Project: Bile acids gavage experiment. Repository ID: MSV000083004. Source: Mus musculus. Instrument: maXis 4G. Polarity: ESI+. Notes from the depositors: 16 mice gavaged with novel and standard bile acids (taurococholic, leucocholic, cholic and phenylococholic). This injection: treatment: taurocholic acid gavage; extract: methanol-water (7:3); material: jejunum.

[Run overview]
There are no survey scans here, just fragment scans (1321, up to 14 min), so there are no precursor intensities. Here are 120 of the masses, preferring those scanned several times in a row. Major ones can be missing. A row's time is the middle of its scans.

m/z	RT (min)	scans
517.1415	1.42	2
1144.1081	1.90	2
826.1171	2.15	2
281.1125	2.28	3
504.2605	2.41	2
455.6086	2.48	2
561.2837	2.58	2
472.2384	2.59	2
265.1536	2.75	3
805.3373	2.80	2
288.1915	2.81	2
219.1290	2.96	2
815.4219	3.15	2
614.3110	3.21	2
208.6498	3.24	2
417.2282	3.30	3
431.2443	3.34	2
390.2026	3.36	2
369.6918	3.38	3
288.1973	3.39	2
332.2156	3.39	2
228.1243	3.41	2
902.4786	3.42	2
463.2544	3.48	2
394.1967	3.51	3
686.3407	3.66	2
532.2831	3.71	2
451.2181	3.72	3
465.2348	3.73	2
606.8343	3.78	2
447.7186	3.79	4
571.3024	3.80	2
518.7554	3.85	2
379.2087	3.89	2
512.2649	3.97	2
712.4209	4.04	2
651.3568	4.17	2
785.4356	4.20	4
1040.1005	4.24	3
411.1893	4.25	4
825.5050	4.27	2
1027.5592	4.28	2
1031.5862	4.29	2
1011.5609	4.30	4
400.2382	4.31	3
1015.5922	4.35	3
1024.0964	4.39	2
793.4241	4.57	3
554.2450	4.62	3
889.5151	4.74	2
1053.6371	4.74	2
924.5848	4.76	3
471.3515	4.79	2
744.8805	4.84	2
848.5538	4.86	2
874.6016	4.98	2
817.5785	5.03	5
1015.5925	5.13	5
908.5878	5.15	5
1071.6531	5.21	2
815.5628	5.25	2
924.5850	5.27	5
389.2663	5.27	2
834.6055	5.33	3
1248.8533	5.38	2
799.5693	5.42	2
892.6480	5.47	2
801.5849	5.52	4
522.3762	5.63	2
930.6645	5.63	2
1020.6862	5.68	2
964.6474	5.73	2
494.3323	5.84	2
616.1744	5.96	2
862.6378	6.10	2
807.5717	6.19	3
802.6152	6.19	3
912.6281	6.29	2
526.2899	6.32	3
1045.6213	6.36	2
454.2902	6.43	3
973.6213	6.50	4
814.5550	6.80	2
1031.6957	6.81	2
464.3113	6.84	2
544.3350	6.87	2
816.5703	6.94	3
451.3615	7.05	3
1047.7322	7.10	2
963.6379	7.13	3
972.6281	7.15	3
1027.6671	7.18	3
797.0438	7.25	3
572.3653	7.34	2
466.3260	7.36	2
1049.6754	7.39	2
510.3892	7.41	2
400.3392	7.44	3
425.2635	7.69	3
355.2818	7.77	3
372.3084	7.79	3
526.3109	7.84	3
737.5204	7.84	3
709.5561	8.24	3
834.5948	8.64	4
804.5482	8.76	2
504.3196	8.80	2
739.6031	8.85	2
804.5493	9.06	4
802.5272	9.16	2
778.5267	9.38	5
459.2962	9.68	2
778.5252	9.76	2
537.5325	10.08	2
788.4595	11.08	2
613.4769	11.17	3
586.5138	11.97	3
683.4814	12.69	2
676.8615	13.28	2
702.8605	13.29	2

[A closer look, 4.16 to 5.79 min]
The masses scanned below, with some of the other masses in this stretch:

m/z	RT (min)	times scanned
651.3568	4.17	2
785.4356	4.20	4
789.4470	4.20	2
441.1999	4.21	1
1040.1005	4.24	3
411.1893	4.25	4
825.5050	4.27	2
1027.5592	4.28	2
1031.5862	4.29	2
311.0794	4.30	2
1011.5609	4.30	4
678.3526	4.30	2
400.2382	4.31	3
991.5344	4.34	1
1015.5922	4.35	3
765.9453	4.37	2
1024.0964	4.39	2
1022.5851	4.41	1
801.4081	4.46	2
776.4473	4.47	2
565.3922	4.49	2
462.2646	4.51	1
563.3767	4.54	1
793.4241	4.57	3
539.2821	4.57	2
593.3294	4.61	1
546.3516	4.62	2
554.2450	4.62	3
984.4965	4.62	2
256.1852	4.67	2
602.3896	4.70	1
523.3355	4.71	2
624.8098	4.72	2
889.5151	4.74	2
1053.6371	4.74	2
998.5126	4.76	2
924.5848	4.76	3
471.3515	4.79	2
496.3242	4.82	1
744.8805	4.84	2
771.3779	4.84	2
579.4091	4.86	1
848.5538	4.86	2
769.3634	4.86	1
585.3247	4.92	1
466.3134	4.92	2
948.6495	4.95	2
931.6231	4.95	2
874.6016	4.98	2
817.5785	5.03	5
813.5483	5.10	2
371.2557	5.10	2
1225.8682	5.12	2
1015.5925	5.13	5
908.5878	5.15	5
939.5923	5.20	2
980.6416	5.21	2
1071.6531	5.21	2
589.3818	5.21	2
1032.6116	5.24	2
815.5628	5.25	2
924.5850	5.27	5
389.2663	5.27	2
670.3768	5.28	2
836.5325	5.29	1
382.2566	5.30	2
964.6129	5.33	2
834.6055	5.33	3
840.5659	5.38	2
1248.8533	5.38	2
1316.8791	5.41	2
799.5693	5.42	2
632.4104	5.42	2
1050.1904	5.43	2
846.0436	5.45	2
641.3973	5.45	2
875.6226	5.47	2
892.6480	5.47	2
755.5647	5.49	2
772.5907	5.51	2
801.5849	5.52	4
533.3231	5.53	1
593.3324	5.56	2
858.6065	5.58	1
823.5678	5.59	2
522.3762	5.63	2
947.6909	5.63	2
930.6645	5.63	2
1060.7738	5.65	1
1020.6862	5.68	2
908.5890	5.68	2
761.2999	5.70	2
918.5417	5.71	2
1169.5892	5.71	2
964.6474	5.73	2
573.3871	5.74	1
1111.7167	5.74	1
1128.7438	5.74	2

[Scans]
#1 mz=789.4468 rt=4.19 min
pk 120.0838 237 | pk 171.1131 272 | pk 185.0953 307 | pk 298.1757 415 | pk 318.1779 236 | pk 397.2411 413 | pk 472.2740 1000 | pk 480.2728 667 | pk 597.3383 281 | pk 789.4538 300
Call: C38H61N8O10+; most likely C38H60N8O10 as [M+H]+. No structure assigned. Class: Polypeptides.
Assigned peaks:
789.4538 = precursor
472.2740 = C16H38N7O9+
318.1779 = C12H24N5O5+
298.1757 = C14H24N3O4+
185.0953 = C11H11N3+•
171.1131 = C8H15N2O2+

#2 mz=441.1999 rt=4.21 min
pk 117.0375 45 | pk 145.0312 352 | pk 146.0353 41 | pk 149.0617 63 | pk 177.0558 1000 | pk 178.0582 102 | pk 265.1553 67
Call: Likely Diferuloyl putrescine, COc1cc(C=CC(=O)NCCCCNC(=O)C=Cc2ccc(O)c(OC)c2)ccc1O (C24H28N2O6, [M+H]+). Class: Cinnamic acids and derivatives. A better scan would help confirm this.
Assigned peaks:
265.1553 = C14H21N2O3+ (piece *NCCCCNC(=O)C=Cc1ccc(O)c(OC)c1)
177.0558 = C10H9O3+ feruloyl acylium
Candidates for C24H28N2O6 [M+H]+, with the chance of each:
Diferuloyl putrescine, COc1cc(C=CC(=O)NCCCCNC(=O)C=Cc2ccc(O)c(OC)c2)ccc1O (0.78)
not listed (0.22)

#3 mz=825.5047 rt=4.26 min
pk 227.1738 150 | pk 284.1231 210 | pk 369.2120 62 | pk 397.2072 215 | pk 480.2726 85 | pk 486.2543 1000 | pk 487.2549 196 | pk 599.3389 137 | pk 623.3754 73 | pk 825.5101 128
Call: Best ion formula, uncertain: C39H69N8O11+.
Assigned peaks:
825.5101 = precursor
369.2120 = C16H33O9+
227.1738 = C8H19N8+

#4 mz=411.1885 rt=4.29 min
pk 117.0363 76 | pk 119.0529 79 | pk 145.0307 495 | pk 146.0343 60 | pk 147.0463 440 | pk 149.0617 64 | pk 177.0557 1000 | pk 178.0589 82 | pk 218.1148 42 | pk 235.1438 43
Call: Likely COc1cc(C=CC(=O)NCCCCNC(=O)C=Cc2ccc(O)cc2)ccc1O (C23H26N2O5, [M+H]+). Class: Cinnamic acids and derivatives. A better scan would help confirm this.
Assigned peaks:
235.1438 = C13H19N2O2+ (piece *NCCCCNC(=O)C=Cc1ccc(O)cc1)
177.0557 = C10H9O3+ feruloyl acylium
Candidates for C23H26N2O5 [M+H]+, with the chance of each:
COc1cc(C=CC(=O)NCCCCNC(=O)C=Cc2ccc(O)cc2)ccc1O (0.74)
not listed (0.26)

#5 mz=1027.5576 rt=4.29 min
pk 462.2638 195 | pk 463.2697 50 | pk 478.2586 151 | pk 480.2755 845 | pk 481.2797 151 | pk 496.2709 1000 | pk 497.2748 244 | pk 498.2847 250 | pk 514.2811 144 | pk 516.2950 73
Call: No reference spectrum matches. Formula: undetermined.

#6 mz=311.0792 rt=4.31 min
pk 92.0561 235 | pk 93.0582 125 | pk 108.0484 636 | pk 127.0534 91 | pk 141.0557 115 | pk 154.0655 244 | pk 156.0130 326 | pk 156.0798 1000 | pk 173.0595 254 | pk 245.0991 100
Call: Composition C12H15N4O4S+; not identified further. A better scan would help confirm this.

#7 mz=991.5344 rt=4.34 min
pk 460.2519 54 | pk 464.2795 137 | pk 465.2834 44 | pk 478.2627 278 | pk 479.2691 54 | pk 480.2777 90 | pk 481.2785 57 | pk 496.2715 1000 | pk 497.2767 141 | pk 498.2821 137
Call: Best ion formula, uncertain: C52H83N2O12S2+. This ion alone may not settle the call.
Assigned peaks:
464.2795 = C29H38NO4+
460.2519 = C26H38NO4S+

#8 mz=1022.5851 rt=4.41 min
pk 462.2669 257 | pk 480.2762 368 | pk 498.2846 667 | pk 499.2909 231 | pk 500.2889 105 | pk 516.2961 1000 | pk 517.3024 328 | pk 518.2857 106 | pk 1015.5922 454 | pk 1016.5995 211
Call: Best ion formula, uncertain: C52H90N2NaO12S2+. What was isolated is the M+1 isotope of that ion.

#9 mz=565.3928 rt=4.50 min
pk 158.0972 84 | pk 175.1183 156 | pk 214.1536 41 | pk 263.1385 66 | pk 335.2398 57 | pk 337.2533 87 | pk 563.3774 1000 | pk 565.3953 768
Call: Composition C30H53N4O6+; not identified further. A better scan would help confirm this.

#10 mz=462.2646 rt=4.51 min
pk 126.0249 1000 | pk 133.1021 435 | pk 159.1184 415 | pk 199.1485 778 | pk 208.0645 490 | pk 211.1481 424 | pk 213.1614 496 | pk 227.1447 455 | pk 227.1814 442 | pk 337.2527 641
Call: Composition C26H40NO4S+; not identified further. This ion alone may not settle the call.

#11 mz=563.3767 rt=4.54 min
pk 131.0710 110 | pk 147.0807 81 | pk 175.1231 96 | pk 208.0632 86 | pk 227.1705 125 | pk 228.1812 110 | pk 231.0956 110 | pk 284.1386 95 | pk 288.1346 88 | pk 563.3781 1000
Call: Composition C30H51N4O6+; not identified further. Class: Steroids and steroid derivatives. A better scan would help confirm this.
Assigned peaks:
563.3781 = precursor
288.1346 = C15H18N3O3+
284.1386 = C16H18N3O2+
208.0632 = C13H8N2O+•
175.1231 = C11H15N2+
147.0807 = C10H11O+
131.0710 = C6H11O3+

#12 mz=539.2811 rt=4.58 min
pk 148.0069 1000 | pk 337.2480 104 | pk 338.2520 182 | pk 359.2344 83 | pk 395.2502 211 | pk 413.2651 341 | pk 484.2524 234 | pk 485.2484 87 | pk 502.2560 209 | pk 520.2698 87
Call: Likely Taurocholic acid, CC(CCC(=O)NCCS(=O)(=O)O)C1CCC2C3C(O)CC4CC(O)CCC4(C)C3CC(O)C12C or a close isomer (C26H45NO7S, [M+Na]+). What was isolated is the M+1 isotope of that ion.

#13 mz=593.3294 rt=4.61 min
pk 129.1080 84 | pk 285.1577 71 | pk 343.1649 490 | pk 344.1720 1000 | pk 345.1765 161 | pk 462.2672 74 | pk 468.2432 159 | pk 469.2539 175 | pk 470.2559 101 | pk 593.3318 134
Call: Best ion formula, uncertain: C33H45N4O6+. Class: Tetrapyrroles and derivatives.
Assigned peaks:
593.3318 = precursor
470.2559 = C27H36NO6+
468.2432 = C30H32N2O3+•
344.1720 = C19H24N2O4+•
343.1649 = C19H23N2O4+
Candidates for C33H44N4O6 [M+H]+, with the chance of each:
Urobilinogen, CCC1=C(C)C(Cc2[nH]c(Cc3[nH]c(CC4NC(=O)C(C)=C4CC)c(C)c3CCC(=O)O)c(CCC(=O)O)c2C)NC1=O (0.47)
not listed (0.53)

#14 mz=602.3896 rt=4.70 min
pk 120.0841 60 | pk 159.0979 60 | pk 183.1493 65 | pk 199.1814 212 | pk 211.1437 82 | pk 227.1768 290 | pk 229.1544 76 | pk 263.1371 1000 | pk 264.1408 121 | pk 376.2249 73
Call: C32H52N5O6+; most likely C32H51N5O6 as [M+H]+. No structure assigned. Class: Polypeptides.
Assigned peaks:
229.1544 = C11H21N2O3+
227.1768 = C12H23N2O2+
211.1437 = C11H19N2O2+
199.1814 = C11H23N2O+
183.1493 = C10H19N2O+
Candidates for C32H51N5O6 [M+H]+, with the chance of each:
CCC(C)C(N)C(=O)NC(C(=O)NC(C(=O)N1CCCC1C(=O)NC(Cc1ccccc1)C(=O)O)C(C)CC)C(C)CC (in silico) (0.11)
not listed (0.89)

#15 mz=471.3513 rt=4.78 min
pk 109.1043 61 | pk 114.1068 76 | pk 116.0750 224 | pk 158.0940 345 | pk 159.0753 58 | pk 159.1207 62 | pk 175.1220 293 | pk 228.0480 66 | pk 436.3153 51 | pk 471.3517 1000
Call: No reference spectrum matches. Formula: undetermined.

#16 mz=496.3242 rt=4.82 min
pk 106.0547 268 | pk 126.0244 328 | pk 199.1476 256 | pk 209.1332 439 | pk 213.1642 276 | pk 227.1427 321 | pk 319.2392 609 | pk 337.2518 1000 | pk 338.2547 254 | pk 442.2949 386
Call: Composition C27H46NO7+; not identified further. Class: Steroids and steroid derivatives.
Assigned peaks:
442.2949 = C27H40NO4+ loss of 3 H2O
337.2518 = C24H33O+
227.1427 = C16H19O+
213.1642 = C16H21+
209.1332 = C16H17+
199.1476 = C15H19+

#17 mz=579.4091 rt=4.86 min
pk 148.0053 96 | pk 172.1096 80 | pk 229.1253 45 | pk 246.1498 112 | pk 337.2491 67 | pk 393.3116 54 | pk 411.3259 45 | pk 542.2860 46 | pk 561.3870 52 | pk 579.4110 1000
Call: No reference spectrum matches. Formula: undetermined.

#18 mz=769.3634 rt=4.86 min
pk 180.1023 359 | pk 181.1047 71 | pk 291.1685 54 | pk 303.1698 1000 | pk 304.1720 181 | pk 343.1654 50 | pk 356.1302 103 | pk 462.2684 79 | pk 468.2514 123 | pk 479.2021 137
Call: Best ion formula, uncertain: C39H53N4O12+.
Assigned peaks:
479.2021 = C23H31N2O9+
343.1654 = C19H23N2O4+
303.1698 = C17H23N2O3+
180.1023 = C10H14NO2+

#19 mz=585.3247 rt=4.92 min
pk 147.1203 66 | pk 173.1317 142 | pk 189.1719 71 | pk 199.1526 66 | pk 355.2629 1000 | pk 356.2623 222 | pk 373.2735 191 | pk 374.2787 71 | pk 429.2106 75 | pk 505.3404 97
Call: C30H49O11+; most likely C30H48O11 as [M+H]+. No structure assigned. Class: Steroids and steroid derivatives.
Assigned peaks:
429.2106 = C21H33O9+
373.2735 = C24H37O3+
355.2629 = C24H35O2+
Candidates for C30H48O11 [M+H]+, with the chance of each:
hyocholate 6-O-(beta-glucuronate), CC(CCC(=O)O)C1CCC2C3C(O)C(OC4OC(C(=O)O)C(O)C(O)C4O)C4CC(O)CCC4(C)C3CCC12C (0.10)
Cholic acid glucuronide, CC(CCC(=O)O)C1CCC2C3C(O)CC4CC(OC5OC(C(=O)O)C(O)C(O)C5O)CCC4(C)C3CC(O)C12C (0.08)
not listed (0.82)

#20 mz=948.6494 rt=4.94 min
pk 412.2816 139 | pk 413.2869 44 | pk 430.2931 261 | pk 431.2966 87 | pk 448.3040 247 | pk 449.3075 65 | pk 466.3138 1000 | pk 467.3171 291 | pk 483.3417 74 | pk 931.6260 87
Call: Likely glycocholic acid, CC(CCC(=O)NCC(=O)O)C1CCC2C3C(O)CC4CC(O)CCC4(C)C3CC(O)C12C (C26H43NO6, [2M+NH4]+). This ion alone may not settle the call.
Assigned peaks:
931.6260 = C52H87N2O12+ loss of NH3
483.3417 = C26H47N2O6+
466.3138 = C21H44N3O8+
430.2931 = C21H40N3O6+
412.2816 = C21H38N3O5+

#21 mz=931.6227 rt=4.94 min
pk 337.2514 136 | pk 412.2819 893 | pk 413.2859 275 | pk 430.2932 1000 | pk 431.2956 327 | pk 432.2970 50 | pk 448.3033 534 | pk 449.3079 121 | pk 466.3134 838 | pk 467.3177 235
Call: Elutes with scan 20, and the two masses fit one molecule, C26H43NO6, as [2M+NH4]+ there and [2M+H]+ here. The ion is then C52H87N2O12+.
Assigned peaks:
466.3134 = C33H40NO+
412.2819 = C23H40O6+•

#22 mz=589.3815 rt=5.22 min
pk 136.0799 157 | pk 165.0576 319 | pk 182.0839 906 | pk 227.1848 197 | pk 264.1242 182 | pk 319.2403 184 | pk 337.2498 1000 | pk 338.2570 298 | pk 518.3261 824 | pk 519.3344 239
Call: Likely Tyr-CA, CC(CCC(=O)NC(Cc1ccc(O)cc1)C(=O)O)C1CCC2C3C(O)CC4CC(O)CCC4(C)C3CC(O)C12C or a close isomer (C33H49NO7, [M+NH4]+). Class: Steroids and steroid derivatives.
Assigned peaks:
519.3344 = C30H47O7+ loss of C3H6N2
518.3261 = C33H44NO4+
338.2570 = C19H34N2O3+•
337.2498 = C19H33N2O3+
264.1242 = C14H18NO4+
182.0839 = C12H10N2+•
165.0576 = C12H7N+•
Candidates for C33H49NO7 [M+NH4]+, with the chance of each:
Tyr-CA, CC(CCC(=O)NC(Cc1ccc(O)cc1)C(=O)O)C1CCC2C3C(O)CC4CC(O)CCC4(C)C3CC(O)C12C (0.23)
not listed (0.77)

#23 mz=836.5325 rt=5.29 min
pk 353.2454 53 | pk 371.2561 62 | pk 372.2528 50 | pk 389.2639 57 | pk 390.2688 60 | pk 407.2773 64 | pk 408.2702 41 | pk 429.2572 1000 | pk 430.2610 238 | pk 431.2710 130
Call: Best ion formula, uncertain: C48H76NaO10+. What was isolated is the M+1 isotope of that ion.

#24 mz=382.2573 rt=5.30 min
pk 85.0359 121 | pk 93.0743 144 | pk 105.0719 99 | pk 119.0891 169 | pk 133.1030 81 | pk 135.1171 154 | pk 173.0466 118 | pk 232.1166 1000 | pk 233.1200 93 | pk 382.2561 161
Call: Composition C21H36NO5+; not identified further. A better scan would help confirm this.

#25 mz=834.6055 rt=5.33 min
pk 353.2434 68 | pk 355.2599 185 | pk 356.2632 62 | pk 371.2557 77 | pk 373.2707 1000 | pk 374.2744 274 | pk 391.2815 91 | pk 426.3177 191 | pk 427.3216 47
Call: Composition C48H84NO10+; not identified further. This ion alone may not settle the call.

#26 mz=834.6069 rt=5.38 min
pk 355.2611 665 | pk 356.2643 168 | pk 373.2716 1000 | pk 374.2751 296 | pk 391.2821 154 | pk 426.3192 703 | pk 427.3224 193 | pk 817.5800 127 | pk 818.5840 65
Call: Best ion formula, uncertain: C48H84NO10+. This ion alone may not settle the call.

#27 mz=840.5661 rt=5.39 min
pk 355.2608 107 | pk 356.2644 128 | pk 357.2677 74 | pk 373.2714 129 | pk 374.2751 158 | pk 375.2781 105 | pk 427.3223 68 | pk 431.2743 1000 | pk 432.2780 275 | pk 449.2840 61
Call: Composition C48H80NaO10+; not identified further. What was isolated is the M+1 isotope of that ion.

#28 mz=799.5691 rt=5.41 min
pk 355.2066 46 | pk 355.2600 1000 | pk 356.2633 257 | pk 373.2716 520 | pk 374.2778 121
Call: Best ion formula, uncertain: C48H79O9+. This ion alone may not settle the call.

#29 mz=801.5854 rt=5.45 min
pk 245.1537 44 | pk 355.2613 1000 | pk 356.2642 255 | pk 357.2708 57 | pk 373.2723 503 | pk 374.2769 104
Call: Best ion formula, uncertain: C48H81O9+. A better scan would help confirm this.

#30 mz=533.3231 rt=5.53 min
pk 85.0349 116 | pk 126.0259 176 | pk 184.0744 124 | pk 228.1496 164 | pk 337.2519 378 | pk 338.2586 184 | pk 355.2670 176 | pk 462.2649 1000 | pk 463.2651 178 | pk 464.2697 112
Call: Tentatively Taurocholic acid, CC(CCC(=O)NCCS(=O)(=O)O)C1CCC2C3C(O)CC4CC(O)CCC4(C)C3CC(O)C12C or a related isomer (C26H45NO7S, [M+NH4]+). Class: Steroids and steroid derivatives.
Assigned peaks:
463.2651 = C25H39N2O4S+
355.2670 = C21H39O2S+
338.2586 = C19H34N2O3+•
Candidates for C26H45NO7S [M+NH4]+, with the chance of each:
Taurocholic acid, CC(CCC(=O)NCCS(=O)(=O)O)C1CCC2C3C(O)CC4CC(O)CCC4(C)C3CC(O)C12C (0.11)
taurohyocholic acid, CC(CCC(=O)NCCS(=O)(=O)O)C1CCC2C3C(O)C(O)C4CC(O)CCC4(C)C3CCC12C (0.08)
CC(CCC(=O)NCCS(=O)(=O)O)C1CCC2C3CC(O)C4CC(O)CCC4(C)C3CC(O)C12C (0.05)
CC(CCC(=O)NCCS(=O)(=O)O)C1CCC2C3(O)CCC4CC(O)CCC4(C)C3CC(O)C12C (0.04)
not listed (0.72)

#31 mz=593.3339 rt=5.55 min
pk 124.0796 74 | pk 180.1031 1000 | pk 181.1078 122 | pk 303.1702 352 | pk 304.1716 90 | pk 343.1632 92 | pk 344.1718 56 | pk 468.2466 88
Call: [M+H]+ of C33H44N4O6; best candidate, uncertain: Urobilinogen, CCC1=C(C)C(Cc2[nH]c(Cc3[nH]c(CC4NC(=O)C(C)=C4CC)c(C)c3CCC(=O)O)c(CCC(=O)O)c2C)NC1=O. Class: Tetrapyrroles and derivatives.
Assigned peaks:
343.1632 = C14H23N4O6+
303.1702 = C17H23N2O3+
180.1031 = C10H14NO2+
Candidates for C33H44N4O6 [M+H]+, with the chance of each:
Urobilinogen, CCC1=C(C)C(Cc2[nH]c(Cc3[nH]c(CC4NC(=O)C(C)=C4CC)c(C)c3CCC(=O)O)c(CCC(=O)O)c2C)NC1=O (0.63)
CCC1=C(C)C(Cc2[nH]c(Cc3[nH]c(CC4NC(=O)C(CC)=C4C)c(C)c3CCC(=O)O)c(CCC(=O)O)c2C)NC1=O (0.06)
not listed (0.31)

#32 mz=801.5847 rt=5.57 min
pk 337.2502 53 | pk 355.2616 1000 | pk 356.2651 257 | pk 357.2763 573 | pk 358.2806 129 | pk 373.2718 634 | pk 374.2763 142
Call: Best ion formula, uncertain: C48H81O9+. A better scan would help confirm this.

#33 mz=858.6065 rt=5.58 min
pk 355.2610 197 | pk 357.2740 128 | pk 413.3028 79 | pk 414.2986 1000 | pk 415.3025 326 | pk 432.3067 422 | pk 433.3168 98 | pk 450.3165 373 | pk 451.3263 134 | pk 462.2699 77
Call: Best ion formula, uncertain: C50H84NO10+. This ion alone may not settle the call.
Assigned peaks:
462.2699 = C22H40NO9+
451.3263 = C23H47O8+
450.3165 = C33H40N+
433.3168 = C23H45O7+

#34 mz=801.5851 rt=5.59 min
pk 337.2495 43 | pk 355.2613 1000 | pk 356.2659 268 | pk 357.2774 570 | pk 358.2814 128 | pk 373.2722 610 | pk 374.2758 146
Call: Best ion formula, uncertain: C48H81O9+. A better scan would help confirm this.

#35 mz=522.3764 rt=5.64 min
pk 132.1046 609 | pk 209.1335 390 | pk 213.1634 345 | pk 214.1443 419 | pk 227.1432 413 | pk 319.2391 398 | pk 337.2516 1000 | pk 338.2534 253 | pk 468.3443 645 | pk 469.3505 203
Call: Composition C30H52NO6+; not identified further. A better scan would help confirm this.

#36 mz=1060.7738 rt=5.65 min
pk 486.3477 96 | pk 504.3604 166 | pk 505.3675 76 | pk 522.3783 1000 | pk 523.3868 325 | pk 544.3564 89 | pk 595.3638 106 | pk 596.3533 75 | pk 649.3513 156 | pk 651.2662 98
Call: Best ion formula, uncertain: C60H106N3O12+. This ion alone may not settle the call. Much of the strong signal is not assigned to this ion.

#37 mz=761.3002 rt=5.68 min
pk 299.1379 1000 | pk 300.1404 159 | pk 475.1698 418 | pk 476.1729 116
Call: Tentatively Bilirubin glucuronide, C=CC1=C(C)C(=Cc2[nH]c(Cc3[nH]c(C=C4NC(=O)C(C)=C4C=C)c(C)c3CCC(=O)O)c(CCC(=O)OC3OC(C(=O)O)C(O)C(O)C3O)c2C)NC1=O or a related isomer (C39H44N4O12, [M+H]+). Class: Tetrapyrroles and derivatives.
Assigned peaks:
299.1379 = C14H21NO6+•
Candidates for C39H44N4O12 [M+H]+, with the chance of each:
Bilirubin glucuronide, C=CC1=C(C)C(=Cc2[nH]c(Cc3[nH]c(C=C4NC(=O)C(C)=C4C=C)c(C)c3CCC(=O)O)c(CCC(=O)OC3OC(C(=O)O)C(O)C(O)C3O)c2C)NC1=O (0.23)
mono(glucosyluronic acid)bilirubin, C=CC1=C(C)C(=Cc2[nH]c(Cc3[nH]c(C=C4NC(=O)C(C)=C4C=C)c(C)c3CCC(=O)OC3OC(C(=O)O)C(O)C(O)C3O)c(CCC(=O)O)c2C)NC1=O (0.21)
C=CC1=C(C)C(=Cc2[nH]c(Cc3[nH]c(C=C4NC(=O)C(C)=C4C=C)c(C)c3CCC(=O)O)c(CCC(=O)OC3C(O)C(O)OC(C(=O)O)C3O)c2C)NC1=O (0.03)
C=CC1=C(C)C(=Cc2[nH]c(Cc3[nH]c(C=C4NC(=O)C(C)=C4C=C)c(C)c3CCC(=O)O)c(CCC(=O)OC3C(O)OC(C(=O)O)C(O)C3O)c2C)NC1=O (0.03)
not listed (0.50)

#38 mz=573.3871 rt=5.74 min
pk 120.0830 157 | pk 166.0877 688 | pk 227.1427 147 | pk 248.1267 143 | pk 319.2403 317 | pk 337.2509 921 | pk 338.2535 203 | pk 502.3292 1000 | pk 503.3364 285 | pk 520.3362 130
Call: [M+NH4]+ of C33H49NO6; best candidate, uncertain: Phe-CA, CC(CCC(=O)NC(Cc1ccccc1)C(=O)O)C1CCC2C3C(O)CC4CC(O)CCC4(C)C3CC(O)C12C.

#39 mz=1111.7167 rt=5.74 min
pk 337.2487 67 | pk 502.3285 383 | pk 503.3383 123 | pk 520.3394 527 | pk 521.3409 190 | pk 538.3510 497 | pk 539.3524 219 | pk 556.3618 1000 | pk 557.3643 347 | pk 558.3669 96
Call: Comes out with scan 38, and the two masses fit one molecule, C33H49NO6, as [M+NH4]+ there and [2M+H]+ here. So this ion is probably C66H99N2O12+.

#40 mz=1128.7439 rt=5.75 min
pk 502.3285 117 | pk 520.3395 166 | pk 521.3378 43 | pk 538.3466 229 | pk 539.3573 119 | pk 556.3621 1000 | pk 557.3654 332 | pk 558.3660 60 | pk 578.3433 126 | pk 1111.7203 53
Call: Best ion formula, uncertain: C66H102N3O12+. This ion alone may not settle the call. Much of the strong signal is not assigned to this ion.

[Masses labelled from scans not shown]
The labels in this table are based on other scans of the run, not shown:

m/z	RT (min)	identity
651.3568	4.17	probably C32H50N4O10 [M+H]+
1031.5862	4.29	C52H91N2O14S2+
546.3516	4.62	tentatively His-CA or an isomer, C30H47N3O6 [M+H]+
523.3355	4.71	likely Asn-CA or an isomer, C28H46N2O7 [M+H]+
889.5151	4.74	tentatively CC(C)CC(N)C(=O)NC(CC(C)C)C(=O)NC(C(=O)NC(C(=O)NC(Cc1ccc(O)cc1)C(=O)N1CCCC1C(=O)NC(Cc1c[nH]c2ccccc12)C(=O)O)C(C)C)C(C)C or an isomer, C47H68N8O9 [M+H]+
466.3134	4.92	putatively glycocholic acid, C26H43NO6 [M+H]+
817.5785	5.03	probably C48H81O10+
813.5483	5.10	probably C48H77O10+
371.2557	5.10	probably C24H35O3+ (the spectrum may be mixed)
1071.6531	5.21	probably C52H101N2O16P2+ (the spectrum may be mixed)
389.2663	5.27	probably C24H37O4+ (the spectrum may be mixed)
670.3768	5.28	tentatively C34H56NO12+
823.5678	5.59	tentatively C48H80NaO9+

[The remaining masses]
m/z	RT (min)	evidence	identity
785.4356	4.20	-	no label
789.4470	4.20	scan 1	probably C38H60N8O10 [M+H]+
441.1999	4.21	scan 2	likely Diferuloyl putrescine, C24H28N2O6 [M+H]+
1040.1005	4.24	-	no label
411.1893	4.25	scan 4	likely COc1cc(C=CC(=O)NCCCCNC(=O)C=Cc2ccc(O)cc2)ccc1O, C23H26N2O5 [M+H]+
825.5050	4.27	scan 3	tentatively C39H69N8O11+
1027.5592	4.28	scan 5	no label
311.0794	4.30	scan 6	probably C12H15N4O4S+
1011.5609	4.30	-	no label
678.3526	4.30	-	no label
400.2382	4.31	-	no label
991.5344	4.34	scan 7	tentatively C52H83N2O12S2+
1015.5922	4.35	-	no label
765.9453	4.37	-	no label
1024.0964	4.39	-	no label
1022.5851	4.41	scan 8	perhaps an isotope peak of C52H90N2NaO12S2+
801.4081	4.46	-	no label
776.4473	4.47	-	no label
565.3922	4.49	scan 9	probably C30H53N4O6+
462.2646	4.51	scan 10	probably C26H40NO4S+
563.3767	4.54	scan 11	probably C30H51N4O6+
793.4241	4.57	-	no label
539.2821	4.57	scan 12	perhaps an isotope peak of C26H45NNaO7S+
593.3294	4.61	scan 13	tentatively C33H45N4O6+
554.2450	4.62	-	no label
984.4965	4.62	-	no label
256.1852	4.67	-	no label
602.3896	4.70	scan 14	probably C32H51N5O6 [M+H]+
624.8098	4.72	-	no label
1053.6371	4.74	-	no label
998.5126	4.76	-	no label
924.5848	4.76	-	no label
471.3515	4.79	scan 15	no label
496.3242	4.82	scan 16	C27H46NO7+
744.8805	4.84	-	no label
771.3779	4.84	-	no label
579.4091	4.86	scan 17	no label
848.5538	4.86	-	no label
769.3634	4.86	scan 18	tentatively C39H53N4O12+
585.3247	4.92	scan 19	probably C30H48O11 [M+H]+
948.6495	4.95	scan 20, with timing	probably [2M+NH4]+ of the molecule that gives 466.3134 (putatively glycocholic acid)
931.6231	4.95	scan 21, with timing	probably [2M+H]+ of the molecule that gives 466.3134 (putatively glycocholic acid)
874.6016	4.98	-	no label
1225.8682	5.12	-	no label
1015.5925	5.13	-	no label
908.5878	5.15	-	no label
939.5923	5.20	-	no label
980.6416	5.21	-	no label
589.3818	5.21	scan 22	likely Tyr-CA or an isomer, C33H49NO7 [M+NH4]+
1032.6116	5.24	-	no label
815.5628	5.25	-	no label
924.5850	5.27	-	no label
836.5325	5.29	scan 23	perhaps an isotope peak of C48H76NaO10+
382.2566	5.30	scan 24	probably C21H36NO5+
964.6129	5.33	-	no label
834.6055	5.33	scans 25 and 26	probably C48H84NO10+
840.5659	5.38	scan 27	perhaps an isotope peak of C48H80NaO10+
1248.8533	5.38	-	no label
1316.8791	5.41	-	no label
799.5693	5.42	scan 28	tentatively C48H79O9+
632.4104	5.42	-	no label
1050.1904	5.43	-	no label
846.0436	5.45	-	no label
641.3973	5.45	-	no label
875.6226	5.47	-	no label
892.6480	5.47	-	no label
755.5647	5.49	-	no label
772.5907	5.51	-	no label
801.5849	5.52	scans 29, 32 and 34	tentatively C48H81O9+
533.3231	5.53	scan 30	tentatively Taurocholic acid or an isomer, C26H45NO7S [M+NH4]+
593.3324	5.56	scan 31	tentatively Urobilinogen, C33H44N4O6 [M+H]+
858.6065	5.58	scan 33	tentatively C50H84NO10+
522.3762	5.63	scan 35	probably C30H52NO6+
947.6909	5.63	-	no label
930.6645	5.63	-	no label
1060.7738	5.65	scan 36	tentatively C60H106N3O12+ (the spectrum may be mixed)
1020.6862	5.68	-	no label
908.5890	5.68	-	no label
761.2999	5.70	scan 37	tentatively Bilirubin glucuronide or an isomer, C39H44N4O12 [M+H]+
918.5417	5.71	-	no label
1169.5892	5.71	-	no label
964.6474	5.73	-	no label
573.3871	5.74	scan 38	tentatively Phe-CA, C33H49NO6 [M+NH4]+
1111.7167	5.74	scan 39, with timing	probably [2M+H]+ of the molecule that gives 573.3871 (tentatively Phe-CA)
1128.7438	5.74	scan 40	tentatively C66H102N3O12+ (the spectrum may be mixed)

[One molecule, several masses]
- At 4.92 min, 3 masses probably come from one molecule, putatively glycocholic acid (C26H43NO6): 466.3134 [M+H]+, 931.6231 [2M+H]+ and 948.6495 [2M+NH4]+.
- At 5.74 min, 2 masses probably come from one molecule, tentatively Phe-CA (C33H49NO6): 573.3871 [M+NH4]+ and 1111.7167 [2M+H]+.